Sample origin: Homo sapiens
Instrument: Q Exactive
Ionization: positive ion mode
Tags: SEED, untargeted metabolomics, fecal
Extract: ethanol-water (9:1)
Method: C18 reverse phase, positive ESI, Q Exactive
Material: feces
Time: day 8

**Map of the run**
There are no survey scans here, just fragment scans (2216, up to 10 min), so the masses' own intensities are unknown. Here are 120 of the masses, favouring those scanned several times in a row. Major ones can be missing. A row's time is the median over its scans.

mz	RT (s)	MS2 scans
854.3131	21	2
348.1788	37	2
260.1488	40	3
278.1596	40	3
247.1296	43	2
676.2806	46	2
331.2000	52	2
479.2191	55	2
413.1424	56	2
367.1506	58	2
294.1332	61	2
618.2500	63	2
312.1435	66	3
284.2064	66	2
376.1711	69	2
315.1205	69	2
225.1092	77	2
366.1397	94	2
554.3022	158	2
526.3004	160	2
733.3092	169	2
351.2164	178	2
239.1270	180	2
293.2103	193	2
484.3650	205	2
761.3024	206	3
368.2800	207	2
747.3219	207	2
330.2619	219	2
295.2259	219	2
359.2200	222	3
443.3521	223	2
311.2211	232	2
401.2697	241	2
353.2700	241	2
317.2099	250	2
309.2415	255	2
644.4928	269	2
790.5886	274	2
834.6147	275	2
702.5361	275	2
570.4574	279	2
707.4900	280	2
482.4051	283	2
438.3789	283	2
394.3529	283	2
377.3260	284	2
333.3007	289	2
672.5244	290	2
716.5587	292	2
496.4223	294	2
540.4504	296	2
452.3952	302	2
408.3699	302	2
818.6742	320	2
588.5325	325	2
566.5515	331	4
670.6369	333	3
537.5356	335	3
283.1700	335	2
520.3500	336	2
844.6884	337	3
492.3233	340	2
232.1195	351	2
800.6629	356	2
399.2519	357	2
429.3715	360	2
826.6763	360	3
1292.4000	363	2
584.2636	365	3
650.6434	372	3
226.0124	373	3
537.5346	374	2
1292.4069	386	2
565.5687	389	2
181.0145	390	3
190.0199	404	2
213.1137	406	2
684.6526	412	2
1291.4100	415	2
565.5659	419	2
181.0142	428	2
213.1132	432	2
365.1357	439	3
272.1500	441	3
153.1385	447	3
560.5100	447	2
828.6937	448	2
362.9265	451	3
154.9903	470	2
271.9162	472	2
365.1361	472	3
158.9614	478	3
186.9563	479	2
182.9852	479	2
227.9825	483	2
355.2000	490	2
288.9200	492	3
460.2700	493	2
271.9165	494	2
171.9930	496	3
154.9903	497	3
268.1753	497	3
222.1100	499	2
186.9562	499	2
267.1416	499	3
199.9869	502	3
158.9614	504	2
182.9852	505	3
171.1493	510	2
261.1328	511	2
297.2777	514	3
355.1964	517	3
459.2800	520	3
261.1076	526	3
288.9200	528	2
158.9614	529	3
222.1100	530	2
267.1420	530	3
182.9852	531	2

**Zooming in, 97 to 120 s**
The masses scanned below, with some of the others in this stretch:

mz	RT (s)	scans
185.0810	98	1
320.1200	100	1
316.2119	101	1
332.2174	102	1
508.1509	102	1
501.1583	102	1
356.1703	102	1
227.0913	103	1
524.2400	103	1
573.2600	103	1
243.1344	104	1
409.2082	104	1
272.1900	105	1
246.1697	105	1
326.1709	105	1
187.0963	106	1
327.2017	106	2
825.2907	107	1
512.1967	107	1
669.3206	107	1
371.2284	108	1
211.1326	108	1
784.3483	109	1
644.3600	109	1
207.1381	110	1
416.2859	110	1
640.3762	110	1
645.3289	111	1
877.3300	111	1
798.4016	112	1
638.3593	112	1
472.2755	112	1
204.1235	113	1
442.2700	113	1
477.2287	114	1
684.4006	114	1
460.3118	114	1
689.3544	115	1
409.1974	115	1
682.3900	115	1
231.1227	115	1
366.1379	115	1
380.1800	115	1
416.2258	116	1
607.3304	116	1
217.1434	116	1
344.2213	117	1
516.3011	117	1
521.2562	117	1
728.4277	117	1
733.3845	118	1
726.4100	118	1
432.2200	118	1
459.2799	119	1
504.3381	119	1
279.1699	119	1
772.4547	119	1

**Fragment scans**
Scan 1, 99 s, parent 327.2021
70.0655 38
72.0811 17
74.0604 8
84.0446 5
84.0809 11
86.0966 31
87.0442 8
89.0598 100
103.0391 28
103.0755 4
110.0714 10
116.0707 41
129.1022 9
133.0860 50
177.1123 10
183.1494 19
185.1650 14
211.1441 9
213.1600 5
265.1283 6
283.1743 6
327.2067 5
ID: Small ions: 116.0707 C5H10NO2+, 103.0391 C4H7O3+, 89.0598 C4H9O2+, 87.0442 C4H7O2+, 86.0966 C5H12N+, 84.0809 C5H10N+, 74.0604 C3H8NO+, 72.0811 C4H10N+, 70.0655 C4H8N+. Candidate ion formulas, none certain: C15H27N4O4+, score 0.23.

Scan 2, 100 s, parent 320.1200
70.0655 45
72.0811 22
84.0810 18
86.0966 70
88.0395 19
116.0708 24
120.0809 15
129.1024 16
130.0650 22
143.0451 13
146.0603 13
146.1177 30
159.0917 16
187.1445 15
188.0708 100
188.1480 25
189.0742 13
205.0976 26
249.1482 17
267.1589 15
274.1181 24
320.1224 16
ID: Small ions: 159.0917 C10H11N2+, 130.0650 C9H8N+, 120.0809 C8H10N+, 116.0708 C5H10NO2+, 88.0395 C3H6NO2+, 86.0966 C5H12N+, 84.0810 C5H10N+, 72.0811 C4H10N+, 70.0655 C4H8N+.

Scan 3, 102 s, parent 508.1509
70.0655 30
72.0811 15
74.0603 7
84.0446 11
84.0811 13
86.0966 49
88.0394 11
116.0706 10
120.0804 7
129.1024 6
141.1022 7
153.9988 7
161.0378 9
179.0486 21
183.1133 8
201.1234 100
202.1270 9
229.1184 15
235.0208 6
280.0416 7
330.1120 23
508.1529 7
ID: Small ions: 120.0804 C8H10N+, 116.0706 C5H10NO2+, 88.0394 C3H6NO2+, 86.0966 C5H12N+, 84.0811 C5H10N+, 84.0446 C4H6NO+, 74.0603 C3H8NO+, 72.0811 C4H10N+, 70.0655 C4H8N+.

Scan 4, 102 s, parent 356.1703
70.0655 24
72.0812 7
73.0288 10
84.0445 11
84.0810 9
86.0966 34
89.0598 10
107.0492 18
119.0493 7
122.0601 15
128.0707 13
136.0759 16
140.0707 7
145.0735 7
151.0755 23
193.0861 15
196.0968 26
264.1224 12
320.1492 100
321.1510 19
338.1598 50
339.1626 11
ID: Ion C17H26NO7+, likely [M+H]+ of C17H25NO7; structure open. Confidence 0.79.
Peak formulas, by exact mass:
  70.0655 C4H8N+
  72.0812 C4H10N+
  73.0288 C3H5O2+
  84.0445 C4H6NO+
  84.0810 C5H10N+
  86.0966 C5H12N+
  89.0598 C4H9O2+
  107.0492 C7H7O+
  119.0493 C8H7O+
  122.0601 C7H8NO+
  128.0707 C6H10NO2+
  136.0759 C8H10NO+
  140.0707 C7H10NO2+
  151.0755 C9H11O2+
  193.0861 C11H13O3+
  196.0968 C10H14NO3+
  264.1224 C14H18NO4+ (loss of C3H8O3)
  320.1492 C17H22NO5+ (loss of 2 H2O)
  338.1598 C17H24NO6+ (loss of H2O)

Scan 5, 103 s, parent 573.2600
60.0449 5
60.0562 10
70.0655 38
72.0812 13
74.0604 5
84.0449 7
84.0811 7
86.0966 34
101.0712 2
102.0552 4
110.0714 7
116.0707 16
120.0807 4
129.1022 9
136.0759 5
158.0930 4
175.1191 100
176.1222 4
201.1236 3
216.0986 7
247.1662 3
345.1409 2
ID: Small ions: 116.0707 C5H10NO2+, 86.0966 C5H12N+, 84.0811 C5H10N+, 84.0449 C4H6NO+, 74.0604 C3H8NO+, 72.0812 C4H10N+, 70.0655 C4H8N+. Candidate ion formulas, none certain: C25H41N4O9S+, score 0.12.

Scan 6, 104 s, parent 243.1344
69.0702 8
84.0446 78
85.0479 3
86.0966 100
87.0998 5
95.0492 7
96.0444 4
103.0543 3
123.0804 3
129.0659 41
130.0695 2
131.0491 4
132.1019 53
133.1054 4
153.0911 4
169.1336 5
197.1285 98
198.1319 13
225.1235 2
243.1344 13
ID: Level 3: related to the [M+H]+ ion of Pyroglutamylvaline, CC(C)C(NC(=O)C1CCC(=O)N1)C(=O)O, with +CH2 (+14.0157 Da). That gives C11H18N2O4 ([M+H]+). Most simply one more CH2 (methylated form or homolog), position undetermined. The formula is firmer than the structure.
Peak formulas, by exact mass:
  69.0702 C5H9+
  84.0446 C4H6NO+
  86.0966 C5H12N+
  129.0659 C5H9N2O2+
  132.1019 C6H14NO2+
  169.1336 C9H17N2O+ (loss of C2H2O3)
  197.1285 C10H17N2O2+ (loss of CH2O2)
  225.1235 C11H17N2O3+ (loss of H2O)
  243.1344 C11H19N2O4+ (precursor)

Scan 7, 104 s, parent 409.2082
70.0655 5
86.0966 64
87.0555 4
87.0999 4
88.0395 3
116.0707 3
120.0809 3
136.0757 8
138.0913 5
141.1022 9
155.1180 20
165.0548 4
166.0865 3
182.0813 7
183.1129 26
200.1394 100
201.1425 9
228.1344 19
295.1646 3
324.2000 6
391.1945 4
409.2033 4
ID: [M+H]+ of C19H28N4O6; a weak lead is Asn-Leu-Tyr, CC(C)CC(NC(=O)C(N)CC(N)=O)C(=O)NC(Cc1ccc(O)cc1)C(=O)O or something close to it. Confidence 0.52. Likely class: Polypeptides.
Peak formulas, by exact mass:
  70.0655 C4H8N+
  86.0966 C5H12N+
  87.0555 C3H7N2O+
  136.0757 C8H10NO+
  138.0913 C8H12NO+
  141.1022 C7H13N2O+
  155.1180 C8H15N2O+
  182.0813 C9H12NO3+
  183.1129 C9H15N2O2+
  200.1394 C9H18N3O2+
  228.1344 C10H18N3O3+
Ranked candidates for C19H28N4O6 [M+H]+:
  Asn-Leu-Tyr, CC(C)CC(NC(=O)C(N)CC(N)=O)C(=O)NC(Cc1ccc(O)cc1)C(=O)O, p=42%
  Asn-Ile-Tyr, CCC(C)C(NC(=O)C(N)CC(N)=O)C(=O)NC(Cc1ccc(O)cc1)C(=O)O, p=10%
  not listed, p=48%

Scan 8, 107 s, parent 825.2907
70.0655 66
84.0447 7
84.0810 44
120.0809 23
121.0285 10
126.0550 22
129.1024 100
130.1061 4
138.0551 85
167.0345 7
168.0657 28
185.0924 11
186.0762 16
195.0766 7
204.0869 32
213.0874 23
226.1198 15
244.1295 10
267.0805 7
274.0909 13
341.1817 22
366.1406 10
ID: Small ions: 120.0809 C8H10N+, 84.0810 C5H10N+, 84.0447 C4H6NO+, 70.0655 C4H8N+.

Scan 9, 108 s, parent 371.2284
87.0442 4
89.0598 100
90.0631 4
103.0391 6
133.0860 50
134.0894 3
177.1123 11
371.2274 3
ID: [M+H]+ of C16H34O9: Octaethylene glycol, OCCOCCOCCOCCOCCOCCOCCOCCO. Confidence 0.92. Likely class: Organooxygen compounds.
Peak formulas, by exact mass:
  87.0442 C4H7O2+
  89.0598 C4H9O2+ (*CCOCCO)
  103.0391 C4H7O3+
  133.0860 C6H13O3+ (*CCOCCOCCO)
  177.1123 C8H17O4+ (*CCOCCOCCOCCO)
  371.2274 C16H35O9+ (precursor)
Ranked candidates for C16H34O9 [M+H]+:
  Octaethylene glycol, OCCOCCOCCOCCOCCOCCOCCOCCO, p=92%
  not listed, p=8%

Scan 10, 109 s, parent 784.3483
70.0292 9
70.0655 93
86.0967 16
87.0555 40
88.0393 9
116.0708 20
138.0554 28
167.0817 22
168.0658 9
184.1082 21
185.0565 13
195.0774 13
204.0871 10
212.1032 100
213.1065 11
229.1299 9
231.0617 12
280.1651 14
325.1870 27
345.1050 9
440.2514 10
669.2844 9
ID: Small ions: 116.0708 C5H10NO2+, 88.0393 C3H6NO2+, 87.0555 C3H7N2O+, 86.0967 C5H12N+, 70.0655 C4H8N+, 70.0292 C3H4NO+.

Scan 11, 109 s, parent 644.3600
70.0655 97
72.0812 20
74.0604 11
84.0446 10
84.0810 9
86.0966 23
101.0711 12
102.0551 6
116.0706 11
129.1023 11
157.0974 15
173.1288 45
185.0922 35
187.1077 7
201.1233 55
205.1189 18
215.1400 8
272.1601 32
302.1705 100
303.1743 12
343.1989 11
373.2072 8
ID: Small ions: 116.0706 C5H10NO2+, 102.0551 C4H8NO2+, 101.0711 C4H9N2O+, 86.0966 C5H12N+, 84.0810 C5H10N+, 84.0446 C4H6NO+, 74.0604 C3H8NO+, 72.0812 C4H10N+, 70.0655 C4H8N+.

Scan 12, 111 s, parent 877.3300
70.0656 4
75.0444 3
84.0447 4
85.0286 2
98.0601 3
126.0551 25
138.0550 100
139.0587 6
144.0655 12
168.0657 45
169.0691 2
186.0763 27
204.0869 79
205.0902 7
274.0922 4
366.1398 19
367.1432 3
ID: Tentative composition C34H57N2O24+. Confidence 0.78.
Peak formulas, by exact mass:
  84.0447 C4H6NO+
  126.0551 C6H8NO2+
  138.0550 C7H8NO2+
  144.0655 C6H10NO3+
  168.0657 C8H10NO3+
  186.0763 C8H12NO4+
  204.0869 C8H14NO5+
  274.0922 C11H16NO7+
  366.1398 C14H24NO10+

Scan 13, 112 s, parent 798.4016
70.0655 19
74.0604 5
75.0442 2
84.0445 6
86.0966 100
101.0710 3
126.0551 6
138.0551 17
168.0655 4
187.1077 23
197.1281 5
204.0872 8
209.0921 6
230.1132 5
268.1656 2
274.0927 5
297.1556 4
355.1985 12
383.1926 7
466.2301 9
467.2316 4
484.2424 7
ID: Small ions: 86.0966 C5H12N+, 84.0445 C4H6NO+, 74.0604 C3H8NO+, 70.0655 C4H8N+.

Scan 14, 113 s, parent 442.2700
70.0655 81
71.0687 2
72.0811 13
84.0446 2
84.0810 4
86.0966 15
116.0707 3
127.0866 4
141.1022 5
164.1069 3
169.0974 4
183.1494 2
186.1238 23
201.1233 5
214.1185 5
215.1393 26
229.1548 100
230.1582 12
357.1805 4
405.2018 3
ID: Ion C20H36N5O6+, likely [M+H]+ of C20H35N5O6; structure open. Confidence 0.98.
Peak formulas, by exact mass:
  70.0655 C4H8N+
  72.0811 C4H10N+
  84.0810 C5H10N+
  86.0966 C5H12N+
  127.0866 C6H11N2O+
  141.1022 C7H13N2O+
  169.0974 C8H13N2O2+
  186.1238 C8H16N3O2+
  201.1233 C9H17N2O3+
  214.1185 C9H16N3O3+
  215.1393 C10H19N2O3+
  229.1548 C11H21N2O3+
Ranked candidates for C20H35N5O6 [M+H]+:
  CCC(C)C(NC(=O)C1CCCN1C(=O)C(NC(=O)C(N)CC(N)=O)C(C)C)C(=O)O (in silico), p=10%
  CC(C)CC(NC(=O)C1CCCN1C(=O)C(NC(=O)C(N)CC(N)=O)C(C)C)C(=O)O (in silico), p=5%
  not listed, p=85%

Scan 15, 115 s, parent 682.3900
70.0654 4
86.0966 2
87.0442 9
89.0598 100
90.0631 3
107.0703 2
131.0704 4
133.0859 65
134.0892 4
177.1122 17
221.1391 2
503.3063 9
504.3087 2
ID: Ion C28H60NO17+, likely [M+NH4]+ of C28H56O17; structure open. Confidence 0.94.
Peak formulas, by exact mass:
  87.0442 C4H7O2+
  89.0598 C4H9O2+
  133.0859 C6H13O3+
  177.1122 C8H17O4+
  503.3063 C22H47O12+
Ranked candidates for C28H56O17 [M+NH4]+:
  OCCOCCOCCOCCOCCOCCOCCOCCOCCOCCOCCOC1OC(CO)C(O)C(O)C1O (in silico), p=16%
  not listed, p=84%

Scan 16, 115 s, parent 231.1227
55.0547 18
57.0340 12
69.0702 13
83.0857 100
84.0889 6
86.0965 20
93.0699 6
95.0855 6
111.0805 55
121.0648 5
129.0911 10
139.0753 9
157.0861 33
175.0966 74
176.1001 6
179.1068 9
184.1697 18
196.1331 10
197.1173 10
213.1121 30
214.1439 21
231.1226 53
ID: Losses from the precursor: H2O to 213.1121, C6H10O5 to 69.0702. Small ions: 95.0855 C7H11+, 93.0699 C7H9+, 86.0965 C5H12N+, 83.0857 C6H11+, 69.0702 C5H9+, 57.0340 C3H5O+, 55.0547 C4H7+.

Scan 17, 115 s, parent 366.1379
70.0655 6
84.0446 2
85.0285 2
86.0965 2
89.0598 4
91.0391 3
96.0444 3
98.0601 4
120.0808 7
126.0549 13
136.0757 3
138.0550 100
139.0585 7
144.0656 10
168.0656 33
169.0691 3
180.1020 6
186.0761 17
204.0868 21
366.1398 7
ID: [M+H-H2O]+ of C14H25NO11: Gal.beta.1-4GlcNAc, CC(=O)NC1C(O)OC(CO)C(OC2OC(CO)C(O)C(O)C2O)C1O, or an isomer much like it. Confidence 0.94.
Peak formulas, by exact mass:
  70.0655 C4H8N+
  120.0808 C8H10N+
  126.0549 C6H8NO2+
  138.0550 C7H8NO2+
  144.0656 C6H10NO3+
  168.0656 C8H10NO3+
  180.1020 C10H14NO2+
  186.0761 C8H12NO4+
  204.0868 C8H14NO5+
  366.1398 C14H24NO10+ (precursor)
Ranked candidates for C14H25NO11 [M+H-H2O]+:
  Gal.beta.1-4GlcNAc, CC(=O)NC1C(O)OC(CO)C(OC2OC(CO)C(O)C(O)C2O)C1O, p=32%
  Glycan Lacto-N-biose, CC(=O)NC1C(O)OC(CO)C(O)C1OC1OC(CO)C(O)C(O)C1O, p=6%
  not listed, p=62%

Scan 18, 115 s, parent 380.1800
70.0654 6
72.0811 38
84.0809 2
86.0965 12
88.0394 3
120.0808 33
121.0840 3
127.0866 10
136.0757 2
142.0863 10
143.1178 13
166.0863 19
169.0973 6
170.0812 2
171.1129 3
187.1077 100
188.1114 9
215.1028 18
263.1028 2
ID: [M+H]+ of C18H25N3O6; a weak lead is Asp-Val-Phe, CC(C)C(NC(=O)C(N)CC(=O)O)C(=O)NC(Cc1ccccc1)C(=O)O or something close to it. Confidence 0.67. Likely class: Polypeptides.
Peak formulas, by exact mass:
  70.0654 C4H8N+
  72.0811 C4H10N+
  86.0965 C5H12N+
  120.0808 C8H10N+
  127.0866 C6H11N2O+
  142.0863 C7H12NO2+
  143.1178 C7H15N2O+
  166.0863 C9H12NO2+
  169.0973 C8H13N2O2+
  187.1077 C8H15N2O3+
  215.1028 C9H15N2O4+

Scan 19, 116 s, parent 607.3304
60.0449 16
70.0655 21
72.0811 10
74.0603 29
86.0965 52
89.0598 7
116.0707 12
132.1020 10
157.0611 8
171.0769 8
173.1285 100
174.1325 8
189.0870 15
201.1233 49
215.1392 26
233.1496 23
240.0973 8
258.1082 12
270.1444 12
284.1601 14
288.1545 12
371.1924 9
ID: Small ions: 116.0707 C5H10NO2+, 89.0598 C4H9O2+, 86.0965 C5H12N+, 74.0603 C3H8NO+, 72.0811 C4H10N+, 70.0655 C4H8N+, 60.0449 C2H6NO+.

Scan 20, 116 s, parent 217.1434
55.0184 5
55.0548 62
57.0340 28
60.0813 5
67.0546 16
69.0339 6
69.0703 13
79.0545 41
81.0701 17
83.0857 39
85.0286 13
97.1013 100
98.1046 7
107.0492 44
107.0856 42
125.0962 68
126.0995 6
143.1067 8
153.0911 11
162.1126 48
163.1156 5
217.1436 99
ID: Tentatively the lipid MG 8:0;O (C11H22O5, [M+H-H2O]+). Confidence 0.75.
Peak formulas, by exact mass:
  55.0184 C3H3O+
  55.0548 C4H7+
  57.0340 C3H5O+
  67.0546 C5H7+
  69.0339 C4H5O+
  69.0703 C5H9+
  79.0545 C6H7+
  81.0701 C6H9+
  83.0857 C6H11+
  85.0286 C4H5O2+
  97.1013 C7H13+
  107.0492 C7H7O+
  107.0856 C8H11+
  125.0962 C8H13O+ (loss of C3H8O3)
  143.1067 C8H15O2+ (loss of C3H6O2)
  153.0911 C9H13O2+
  217.1436 C11H21O4+ (precursor)

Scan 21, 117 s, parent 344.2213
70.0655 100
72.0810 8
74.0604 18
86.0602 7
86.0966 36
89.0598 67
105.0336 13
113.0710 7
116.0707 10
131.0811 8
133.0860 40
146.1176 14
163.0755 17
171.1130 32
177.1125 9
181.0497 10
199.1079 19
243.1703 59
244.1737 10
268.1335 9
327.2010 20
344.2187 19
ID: Tentative composition C21H30NO3+. The call may need more than this one scan. Confidence 0.57.
Peak formulas, by exact mass:
  70.0655 C4H8N+
  72.0810 C4H10N+
  74.0604 C3H8NO+
  86.0602 C4H8NO+
  86.0966 C5H12N+
  105.0336 C7H5O+
  116.0707 C5H10NO2+
  146.1176 C7H16NO2+
  163.0755 C10H11O2+
  344.2187 C21H30NO3+ (precursor)
Ranked candidates for C21H29NO3 [M+H]+:
  CCCCCCCCCc1c(C)c(=O)c2ccccc2n1OC(C)=O, p=18%
  (2-nonyl-4-oxoquinolin-1-yl)methyl acetate, CCCCCCCCCc1cc(=O)c2ccccc2n1COC(C)=O, p=4%
  not listed, p=78%

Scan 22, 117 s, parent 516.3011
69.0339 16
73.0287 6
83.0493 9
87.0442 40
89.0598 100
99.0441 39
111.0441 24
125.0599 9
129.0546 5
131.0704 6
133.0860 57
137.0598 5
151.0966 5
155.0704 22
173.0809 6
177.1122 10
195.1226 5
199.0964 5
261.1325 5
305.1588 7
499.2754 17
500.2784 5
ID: Tentative composition C22H46NO12+. Confidence 0.69.
Peak formulas, by exact mass:
  69.0339 C4H5O+
  73.0287 C3H5O2+
  83.0493 C5H7O+
  87.0442 C4H7O2+
  89.0598 C4H9O2+
  99.0441 C5H7O2+
  111.0441 C6H7O2+
  125.0599 C7H9O2+
  129.0546 C6H9O3+
  131.0704 C6H11O3+
  133.0860 C6H13O3+
  137.0598 C8H9O2+
  151.0966 C6H15O4+
  155.0704 C8H11O3+
  173.0809 C8H13O4+
  177.1122 C8H17O4+
  195.1226 C8H19O5+
  199.0964 C10H15O4+
  261.1325 C12H21O6+
  499.2754 C22H43O12+ (loss of NH3)
Ranked candidates for C22H42O12 [M+NH4]+:
  OCCOCCOCCOCCOC1COC2C(OCCOCCOCCOCCO)COC12, p=28%
  O=C(CCCCC(=O)OCCOCCOCCOCCO)OCCOCCOCCOCCO, p=6%
  OCCOCCOCCOCCOCCOC1COC2C(OCCOCCOCCO)COC12 (in silico), p=3%
  not listed, p=63%

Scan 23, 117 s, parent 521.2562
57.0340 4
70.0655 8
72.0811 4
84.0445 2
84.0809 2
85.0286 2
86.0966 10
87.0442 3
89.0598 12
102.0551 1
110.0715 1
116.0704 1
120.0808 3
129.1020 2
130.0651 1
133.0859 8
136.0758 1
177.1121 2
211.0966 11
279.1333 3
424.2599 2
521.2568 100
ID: Small ions: 130.0651 C9H8N+, 120.0808 C8H10N+, 116.0704 C5H10NO2+, 102.0551 C4H8NO2+, 89.0598 C4H9O2+, 87.0442 C4H7O2+, 86.0966 C5H12N+, 85.0286 C4H5O2+, 84.0809 C5H10N+, 84.0445 C4H6NO+, 72.0811 C4H10N+, 70.0655 C4H8N+, 57.0340 C3H5O+.

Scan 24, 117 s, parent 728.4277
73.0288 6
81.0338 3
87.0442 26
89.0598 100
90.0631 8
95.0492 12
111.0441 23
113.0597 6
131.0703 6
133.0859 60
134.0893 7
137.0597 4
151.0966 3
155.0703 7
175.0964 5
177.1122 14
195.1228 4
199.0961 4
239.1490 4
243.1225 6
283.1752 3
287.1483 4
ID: Small ions: 89.0598 C4H9O2+, 87.0442 C4H7O2+, 73.0288 C3H5O2+.

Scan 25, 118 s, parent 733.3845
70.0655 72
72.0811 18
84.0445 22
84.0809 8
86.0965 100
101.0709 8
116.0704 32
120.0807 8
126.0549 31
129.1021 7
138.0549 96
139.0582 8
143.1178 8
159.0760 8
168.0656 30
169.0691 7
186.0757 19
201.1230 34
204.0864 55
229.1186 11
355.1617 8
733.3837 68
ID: Small ions: 159.0760 C6H11N2O3+, 120.0807 C8H10N+, 116.0704 C5H10NO2+, 101.0709 C4H9N2O+, 86.0965 C5H12N+, 84.0809 C5H10N+, 84.0445 C4H6NO+, 72.0811 C4H10N+, 70.0655 C4H8N+.

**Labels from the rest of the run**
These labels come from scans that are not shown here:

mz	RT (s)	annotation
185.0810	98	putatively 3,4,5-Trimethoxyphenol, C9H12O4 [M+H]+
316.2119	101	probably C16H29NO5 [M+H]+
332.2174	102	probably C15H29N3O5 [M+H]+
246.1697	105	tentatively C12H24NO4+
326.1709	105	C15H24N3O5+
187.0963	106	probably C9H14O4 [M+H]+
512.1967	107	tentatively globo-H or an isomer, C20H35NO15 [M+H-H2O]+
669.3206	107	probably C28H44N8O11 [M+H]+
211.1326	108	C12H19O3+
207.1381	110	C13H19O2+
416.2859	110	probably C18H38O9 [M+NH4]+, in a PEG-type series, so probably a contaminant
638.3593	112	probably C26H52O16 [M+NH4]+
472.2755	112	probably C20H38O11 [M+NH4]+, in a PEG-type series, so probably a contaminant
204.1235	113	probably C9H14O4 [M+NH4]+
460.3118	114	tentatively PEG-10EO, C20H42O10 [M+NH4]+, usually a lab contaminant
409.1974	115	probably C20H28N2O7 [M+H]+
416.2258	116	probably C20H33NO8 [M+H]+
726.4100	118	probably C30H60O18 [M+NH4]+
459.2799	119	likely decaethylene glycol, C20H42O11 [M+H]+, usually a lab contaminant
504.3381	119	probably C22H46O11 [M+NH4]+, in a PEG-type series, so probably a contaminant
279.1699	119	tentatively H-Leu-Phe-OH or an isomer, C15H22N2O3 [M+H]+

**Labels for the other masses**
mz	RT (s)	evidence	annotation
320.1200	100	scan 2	no label
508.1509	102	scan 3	no label
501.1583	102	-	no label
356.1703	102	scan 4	probably C17H25NO7 [M+H]+
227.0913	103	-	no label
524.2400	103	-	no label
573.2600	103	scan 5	no label
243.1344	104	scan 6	probably C11H18N2O4 [M+H]+
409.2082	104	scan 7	tentatively Asn-Leu-Tyr or an isomer, C19H28N4O6 [M+H]+
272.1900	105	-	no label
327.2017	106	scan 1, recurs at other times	no label (perhaps background, or a peak's tail)
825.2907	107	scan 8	no label
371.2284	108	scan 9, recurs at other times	Octaethylene glycol, C16H34O9 [M+H]+, usually a lab contaminant (perhaps background, or a peak's tail)
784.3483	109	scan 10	no label
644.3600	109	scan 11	no label
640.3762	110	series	likely an ethoxylated polymer, one of a series with steps of C2H4O
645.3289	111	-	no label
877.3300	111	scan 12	tentatively C34H57N2O24+
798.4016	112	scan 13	no label
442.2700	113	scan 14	probably C20H35N5O6 [M+H]+
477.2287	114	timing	probably [M+Na]+ of the molecule that gives 472.2755 (C20H38O11), in a PEG-type series, so probably a contaminant
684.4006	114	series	likely an ethoxylated polymer, one of a series with steps of C2H4O
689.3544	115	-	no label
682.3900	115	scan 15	probably C28H56O17 [M+NH4]+
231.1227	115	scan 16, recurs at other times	no label (perhaps background, or a peak's tail)
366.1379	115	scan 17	Gal.beta.1-4GlcNAc or an isomer, C14H25NO11 [M+H-H2O]+
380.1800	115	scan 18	tentatively Asp-Val-Phe or an isomer, C18H25N3O6 [M+H]+
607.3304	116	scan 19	no label
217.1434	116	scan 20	tentatively MG 8:0;O, C11H22O5 [M+H-H2O]+
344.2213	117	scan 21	tentatively C21H30NO3+
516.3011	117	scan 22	tentatively C22H46NO12+, in a PEG-type series, so probably a contaminant
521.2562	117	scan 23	no label
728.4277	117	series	likely an ethoxylated polymer, one of a series with steps of C2H4O
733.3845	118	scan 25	no label
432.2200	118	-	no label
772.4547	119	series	likely an ethoxylated polymer, one of a series with steps of C2H4O

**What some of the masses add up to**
- At 112 s, 2 masses probably come from one molecule, C20H38O11, in a PEG-type series, so probably a contaminant: 472.2755 [M+NH4]+ and 477.2287 [M+Na]+.